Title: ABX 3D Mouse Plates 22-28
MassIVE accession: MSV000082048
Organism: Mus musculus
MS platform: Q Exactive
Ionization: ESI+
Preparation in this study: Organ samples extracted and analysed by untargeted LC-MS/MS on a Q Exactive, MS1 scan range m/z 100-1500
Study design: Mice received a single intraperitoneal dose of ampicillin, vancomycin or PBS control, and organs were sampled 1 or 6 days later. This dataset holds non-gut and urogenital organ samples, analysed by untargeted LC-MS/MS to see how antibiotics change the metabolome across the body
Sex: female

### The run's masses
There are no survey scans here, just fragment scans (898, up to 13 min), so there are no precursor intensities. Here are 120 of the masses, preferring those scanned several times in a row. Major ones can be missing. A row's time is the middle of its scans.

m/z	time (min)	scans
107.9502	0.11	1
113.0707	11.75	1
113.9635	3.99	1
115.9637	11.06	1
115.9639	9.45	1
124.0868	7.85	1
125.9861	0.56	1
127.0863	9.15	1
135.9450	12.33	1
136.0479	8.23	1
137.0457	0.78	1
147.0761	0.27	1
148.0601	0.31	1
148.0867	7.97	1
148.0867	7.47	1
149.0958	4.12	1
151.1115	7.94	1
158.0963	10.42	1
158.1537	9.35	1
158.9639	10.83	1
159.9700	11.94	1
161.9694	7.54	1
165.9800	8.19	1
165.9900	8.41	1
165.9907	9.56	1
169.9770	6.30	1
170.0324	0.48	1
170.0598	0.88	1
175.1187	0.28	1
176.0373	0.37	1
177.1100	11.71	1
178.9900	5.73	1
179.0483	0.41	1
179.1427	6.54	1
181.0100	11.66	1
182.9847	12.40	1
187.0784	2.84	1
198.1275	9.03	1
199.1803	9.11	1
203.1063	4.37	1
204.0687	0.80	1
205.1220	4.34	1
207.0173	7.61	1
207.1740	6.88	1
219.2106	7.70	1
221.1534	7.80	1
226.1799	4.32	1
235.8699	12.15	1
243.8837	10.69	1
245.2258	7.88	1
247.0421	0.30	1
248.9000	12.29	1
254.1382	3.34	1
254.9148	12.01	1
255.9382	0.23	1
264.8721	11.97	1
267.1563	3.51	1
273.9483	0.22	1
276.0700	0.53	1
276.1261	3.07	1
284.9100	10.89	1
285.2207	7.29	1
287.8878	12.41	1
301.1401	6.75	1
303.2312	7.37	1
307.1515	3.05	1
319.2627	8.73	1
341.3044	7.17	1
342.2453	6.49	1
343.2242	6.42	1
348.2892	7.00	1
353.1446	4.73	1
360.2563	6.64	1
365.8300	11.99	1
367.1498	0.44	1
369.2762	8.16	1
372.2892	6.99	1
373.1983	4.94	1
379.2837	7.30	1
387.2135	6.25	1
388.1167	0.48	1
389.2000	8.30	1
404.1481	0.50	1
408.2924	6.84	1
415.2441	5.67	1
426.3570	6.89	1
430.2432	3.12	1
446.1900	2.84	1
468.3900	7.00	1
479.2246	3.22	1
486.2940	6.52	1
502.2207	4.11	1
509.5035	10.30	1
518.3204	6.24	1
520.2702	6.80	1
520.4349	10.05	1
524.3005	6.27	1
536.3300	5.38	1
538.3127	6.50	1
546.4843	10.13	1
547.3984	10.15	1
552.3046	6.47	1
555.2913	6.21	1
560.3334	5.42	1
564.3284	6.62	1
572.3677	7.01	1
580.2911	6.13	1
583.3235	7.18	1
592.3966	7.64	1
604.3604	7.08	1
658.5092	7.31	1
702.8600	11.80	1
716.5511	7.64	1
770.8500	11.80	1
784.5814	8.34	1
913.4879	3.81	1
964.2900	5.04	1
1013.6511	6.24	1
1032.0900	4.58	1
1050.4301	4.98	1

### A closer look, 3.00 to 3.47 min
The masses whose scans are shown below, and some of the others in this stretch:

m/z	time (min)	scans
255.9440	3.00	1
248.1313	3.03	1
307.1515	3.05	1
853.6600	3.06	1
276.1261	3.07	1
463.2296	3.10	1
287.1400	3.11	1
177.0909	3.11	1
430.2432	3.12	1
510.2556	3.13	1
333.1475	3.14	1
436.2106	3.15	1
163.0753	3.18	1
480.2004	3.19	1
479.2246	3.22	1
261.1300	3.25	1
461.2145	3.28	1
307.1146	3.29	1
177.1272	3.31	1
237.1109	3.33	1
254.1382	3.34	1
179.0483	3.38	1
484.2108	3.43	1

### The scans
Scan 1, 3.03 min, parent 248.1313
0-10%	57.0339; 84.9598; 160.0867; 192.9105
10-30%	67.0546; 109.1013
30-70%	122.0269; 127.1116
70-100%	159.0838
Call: C11H22NO3S+; most likely C11H21NO3S as [M+H]+. No structure assigned. Confidence 0.99. Class: Carboxylic acids and derivatives.
Peaks:
- 159.0838 C8H15OS+ (loss of C3H7NO2)
- 127.1116 C8H15O+
- 122.0269 C3H8NO2S+
- 109.1013 C8H13+
- 67.0546 C5H7+
- 57.0339 C3H5O+
Ranked candidates for C11H21NO3S [M+H]+:
- CCCCCC(=O)CCSCC(N)C(=O)O (in silico), p=0.10
- other, p=0.90

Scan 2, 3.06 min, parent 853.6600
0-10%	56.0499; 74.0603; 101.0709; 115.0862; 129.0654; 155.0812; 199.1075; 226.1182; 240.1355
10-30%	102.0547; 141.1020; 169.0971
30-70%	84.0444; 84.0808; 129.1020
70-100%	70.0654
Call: By mass alone: 169.0971 C8H13N2O2+, 155.0812 C7H11N2O2+, 141.1020 C7H13N2O+, 129.1020 C6H13N2O+, 129.0654 C5H9N2O2+, 115.0862 C5H11N2O+, 102.0547 C4H8NO2+, 101.0709 C4H9N2O+, 84.0808 C5H10N+, 84.0444 C4H6NO+, 70.0654 C4H8N+, 56.0499 C3H6N+. Possible markers: 84.0808 (lysine or pipecolate immonium), 84.0444 (glutamate or glutamine fragment), 70.0654 (proline immonium).

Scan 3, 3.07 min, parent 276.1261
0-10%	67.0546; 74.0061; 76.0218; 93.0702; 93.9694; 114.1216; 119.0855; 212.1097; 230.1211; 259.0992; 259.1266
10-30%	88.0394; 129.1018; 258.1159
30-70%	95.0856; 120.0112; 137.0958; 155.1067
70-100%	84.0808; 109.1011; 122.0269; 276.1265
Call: The ion is C12H22NO4S+. Confidence 0.99. Class: Carboxylic acids and derivatives.
Peaks:
- 276.1265 C12H22NO4S+ precursor
- 259.0992 C12H19O4S+ (loss of NH3)
- 258.1159 C12H20NO3S+ (loss of H2O)
- 230.1211 C11H20NO2S+ (loss of CH2O2)
- 212.1097 C11H18NOS+ (loss of CH2O2 + H2O)
- 155.1067 C9H15O2+
- 137.0958 C9H13O+
- 122.0269 C3H8NO2S+
- 120.0112 C3H6NO2S+
- 119.0855 C9H11+
- 109.1011 C8H13+
- 95.0856 C7H11+
- 93.0702 C7H9+
- 88.0394 C3H6NO2+
- 84.0808 C5H10N+
- 76.0218 C2H6NS+
- 74.0061 C2H4NS+
- 67.0546 C5H7+

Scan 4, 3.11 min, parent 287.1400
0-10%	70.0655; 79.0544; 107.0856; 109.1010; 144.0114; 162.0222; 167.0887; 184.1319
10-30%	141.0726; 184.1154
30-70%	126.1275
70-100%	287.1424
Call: By mass alone: 109.1010 C8H13+, 107.0856 C8H11+, 79.0544 C6H7+, 70.0655 C4H8N+.

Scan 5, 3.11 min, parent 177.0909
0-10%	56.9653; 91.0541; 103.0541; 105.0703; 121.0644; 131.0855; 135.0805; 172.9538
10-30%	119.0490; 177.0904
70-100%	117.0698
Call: The ion is C11H13O2+. Confidence 1.00.
Peaks:
- 177.0904 C11H13O2+ precursor
- 135.0805 C9H11O+ (loss of C2H2O)
- 131.0855 C10H11+ (loss of CH2O2)
- 119.0490 C8H7O+ (loss of C3H6O)
- 117.0698 C9H9+ (loss of C2H4O2)
- 103.0541 C8H7+ (loss of C3H6O2)
- 91.0541 C7H7+ (loss of C4H6O2)

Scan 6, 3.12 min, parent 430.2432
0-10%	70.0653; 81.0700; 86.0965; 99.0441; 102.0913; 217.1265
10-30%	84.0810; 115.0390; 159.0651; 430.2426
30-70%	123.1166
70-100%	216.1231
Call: The ion is C21H36NO8+. Confidence 0.99. Class: Carboxylic acids and derivatives.
Peaks:
- 430.2426 C21H36NO8+ precursor
- 216.1231 C10H18NO4+
- 159.0651 C7H11O4+
- 123.1166 C9H15+
- 115.0390 C5H7O3+
- 102.0913 C5H12NO+
- 99.0441 C5H7O2+
- 86.0965 C5H12N+
- 84.0810 C5H10N+
- 81.0700 C6H9+
- 70.0653 C4H8N+

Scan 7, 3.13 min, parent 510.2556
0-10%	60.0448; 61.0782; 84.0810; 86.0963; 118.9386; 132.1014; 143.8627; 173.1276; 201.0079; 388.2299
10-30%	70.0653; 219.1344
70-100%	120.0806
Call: C23H36N5O8+; most likely C23H35N5O8 as [M+H]+. No structure assigned. Confidence 0.97. Class: Polypeptides.
Peaks:
- 219.1344 C9H19N2O4+
- 173.1276 C8H17N2O2+
- 132.1014 C6H14NO2+
- 120.0806 C8H10N+
- 86.0963 C5H12N+
- 84.0810 C5H10N+
- 70.0653 C4H8N+
- 60.0448 C2H6NO+

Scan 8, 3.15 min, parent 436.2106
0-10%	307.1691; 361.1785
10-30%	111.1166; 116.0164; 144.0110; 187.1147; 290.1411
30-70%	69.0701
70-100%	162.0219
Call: C18H34N3O7S+; most likely C18H33N3O7S as [M+H]+. No structure assigned. Confidence 0.98. Class: Carboxylic acids and derivatives.
Peaks:
- 361.1785 C16H29N2O5S+ (loss of C2H5NO2)
- 290.1411 C13H24NO4S+
- 187.1147 C10H19OS+
- 162.0219 C5H8NO3S+
- 144.0110 C5H6NO2S+
- 116.0164 C4H6NOS+
- 111.1166 C8H15+
- 69.0701 C5H9+
Ranked candidates for C18H33N3O7S [M+H]+:
- NC(CCC(=O)NC(CSCCCCCCCCO)C(=O)NCC(=O)O)C(=O)O (in silico), p=0.09
- CCCCCC(CCO)SCC(NC(=O)CCC(N)C(=O)O)C(=O)NCC(=O)O (in silico), p=0.06
- other, p=0.85

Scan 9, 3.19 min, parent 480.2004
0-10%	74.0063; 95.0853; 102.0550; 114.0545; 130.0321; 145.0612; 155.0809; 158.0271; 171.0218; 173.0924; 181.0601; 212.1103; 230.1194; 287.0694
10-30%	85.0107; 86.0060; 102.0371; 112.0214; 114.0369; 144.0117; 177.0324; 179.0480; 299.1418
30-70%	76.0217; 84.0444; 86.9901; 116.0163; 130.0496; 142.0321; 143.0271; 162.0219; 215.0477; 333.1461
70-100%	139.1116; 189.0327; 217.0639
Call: C19H34N3O9S+; most likely C19H33N3O9S as [M+H]+. No structure assigned. Confidence 0.82.
Peaks:
- 299.1418 C14H23N2O3S+
- 287.0694 C11H15N2O5S+
- 215.0477 C8H11N2O3S+
- 212.1103 C11H18NOS+
- 181.0601 C8H9N2O3+
- 173.0924 C7H13N2O3+
- 162.0219 C5H8NO3S+
- 158.0271 C6H8NO2S+
- 155.0809 C7H11N2O2+
- 145.0612 C5H9N2O3+
- 144.0117 C5H6NO2S+
- 143.0271 C5H7N2OS+
- 142.0321 C6H8NOS+
- 139.1116 C9H15O+
- 130.0496 C5H8NO3+
- 130.0321 C5H8NOS+
- 116.0163 C4H6NOS+
- 114.0545 C5H8NO2+
- 114.0369 C5H8NS+
- 112.0214 C5H6NS+
- 102.0550 C4H8NO2+
- 102.0371 C4H8NS+
- 95.0853 C7H11+
- 86.9901 C3H3OS+
- 86.0060 C3H4NS+
- 85.0107 C4H5S+
- 84.0444 C4H6NO+
- 76.0217 C2H6NS+
- 74.0063 C2H4NS+

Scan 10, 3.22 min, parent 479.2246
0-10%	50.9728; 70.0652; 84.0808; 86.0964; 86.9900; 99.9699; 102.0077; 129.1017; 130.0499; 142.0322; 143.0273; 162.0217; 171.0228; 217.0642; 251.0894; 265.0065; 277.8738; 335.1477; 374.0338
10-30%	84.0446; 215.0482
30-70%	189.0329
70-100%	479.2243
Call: By mass alone: 130.0499 C5H8NO3+, 129.1017 C6H13N2O+, 86.0964 C5H12N+, 84.0808 C5H10N+, 84.0446 C4H6NO+, 70.0652 C4H8N+. Possible markers: 86.0964 (leucine or isoleucine immonium), 84.0446 (glutamate or glutamine fragment).

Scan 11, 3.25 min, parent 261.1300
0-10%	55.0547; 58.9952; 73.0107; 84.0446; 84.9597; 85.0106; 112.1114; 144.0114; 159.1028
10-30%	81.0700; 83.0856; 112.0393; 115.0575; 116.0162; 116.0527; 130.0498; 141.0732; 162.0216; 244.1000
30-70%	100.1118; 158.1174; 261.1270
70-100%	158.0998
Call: By mass alone: 100.1118 C6H14N+, 83.0856 C6H11+, 81.0700 C6H9+.

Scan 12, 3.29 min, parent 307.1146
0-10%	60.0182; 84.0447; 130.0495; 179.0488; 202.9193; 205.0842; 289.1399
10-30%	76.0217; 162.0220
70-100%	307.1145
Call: By mass alone: 130.0495 C5H8NO3+, 84.0447 C4H6NO+. Possible markers: 84.0447 (glutamate or glutamine fragment).

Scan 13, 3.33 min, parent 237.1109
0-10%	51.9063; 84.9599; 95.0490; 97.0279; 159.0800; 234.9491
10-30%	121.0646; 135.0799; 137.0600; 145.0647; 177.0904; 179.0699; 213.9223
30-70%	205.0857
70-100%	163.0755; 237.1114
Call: Neutral losses: CH4O to 205.0857, C2H4O2 to 177.0904. By mass alone: 137.0600 C8H9O2+, 135.0799 C9H11O+, 121.0646 C8H9O+, 97.0279 C5H5O2+, 95.0490 C6H7O+. Tentative formulas, best first: C13H17O4+ 0.40.

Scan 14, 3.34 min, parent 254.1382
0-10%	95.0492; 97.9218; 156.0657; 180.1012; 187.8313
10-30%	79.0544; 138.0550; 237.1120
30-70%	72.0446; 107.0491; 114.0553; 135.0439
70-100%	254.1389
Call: The ion is C13H20NO4+. Confidence 0.95.
Peaks:
- 254.1389 C13H20NO4+ precursor
- 237.1120 C13H17O4+ (loss of NH3)
- 180.1012 C10H14NO2+ (loss of C3H6O2)
- 156.0657 C7H10NO3+ (loss of C6H10O)
- 138.0550 C7H8NO2+
- 135.0439 C8H7O2+
- 114.0553 C5H8NO2+
- 107.0491 C7H7O+
- 95.0492 C6H7O+
- 79.0544 C6H7+
- 72.0446 C3H6NO+

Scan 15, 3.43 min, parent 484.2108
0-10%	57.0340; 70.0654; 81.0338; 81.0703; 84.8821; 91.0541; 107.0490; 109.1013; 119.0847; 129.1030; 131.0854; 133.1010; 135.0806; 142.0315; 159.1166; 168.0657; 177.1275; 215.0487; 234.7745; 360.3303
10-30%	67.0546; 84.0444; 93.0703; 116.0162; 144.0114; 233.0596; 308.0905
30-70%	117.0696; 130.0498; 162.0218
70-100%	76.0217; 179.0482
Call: C22H33N3O7S, [M+H]+: *NC(CCC(=O)NC(CS)C(=O)NCC(=O)O)C(=O)O with * = one 12:3 acyl chain or an isomer (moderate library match).
Peaks:
- 308.0905 C10H18N3O6S+
- 162.0218 C5H8NO3S+
- 159.1166 C12H15+
- 144.0114 C5H6NO2S+
- 142.0315 C6H8NOS+
- 133.1010 C10H13+
- 131.0854 C10H11+
- 130.0498 C5H8NO3+
- 119.0847 C9H11+
- 117.0696 C9H9+
- 116.0162 C4H6NOS+
- 109.1013 C8H13+
- 107.0490 C7H7O+
- 93.0703 C7H9+
- 91.0541 C7H7+
- 84.0444 C4H6NO+
- 81.0703 C6H9+
- 81.0338 C5H5O+
- 76.0217 C2H6NS+
- 70.0654 C4H8N+
- 67.0546 C5H7+

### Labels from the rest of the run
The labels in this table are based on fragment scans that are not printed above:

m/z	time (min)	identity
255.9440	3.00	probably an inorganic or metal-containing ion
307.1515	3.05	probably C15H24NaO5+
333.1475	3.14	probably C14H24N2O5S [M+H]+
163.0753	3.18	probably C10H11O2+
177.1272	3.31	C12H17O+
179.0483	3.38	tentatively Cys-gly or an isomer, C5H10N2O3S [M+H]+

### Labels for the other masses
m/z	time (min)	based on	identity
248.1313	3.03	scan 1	probably C11H21NO3S [M+H]+
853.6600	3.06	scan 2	not assigned
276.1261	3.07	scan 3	C12H22NO4S+
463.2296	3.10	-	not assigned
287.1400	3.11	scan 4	not assigned
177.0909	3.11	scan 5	C11H13O2+
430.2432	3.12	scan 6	C21H36NO8+
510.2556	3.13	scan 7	probably C23H35N5O8 [M+H]+
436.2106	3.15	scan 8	probably C18H33N3O7S [M+H]+
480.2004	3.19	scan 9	probably C19H33N3O9S [M+H]+
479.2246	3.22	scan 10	not assigned
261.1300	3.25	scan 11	not assigned
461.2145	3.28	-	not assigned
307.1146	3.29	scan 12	not assigned
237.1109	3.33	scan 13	not assigned
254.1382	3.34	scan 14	C13H20NO4+
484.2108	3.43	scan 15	probably C22H33N3O7S [M+H]+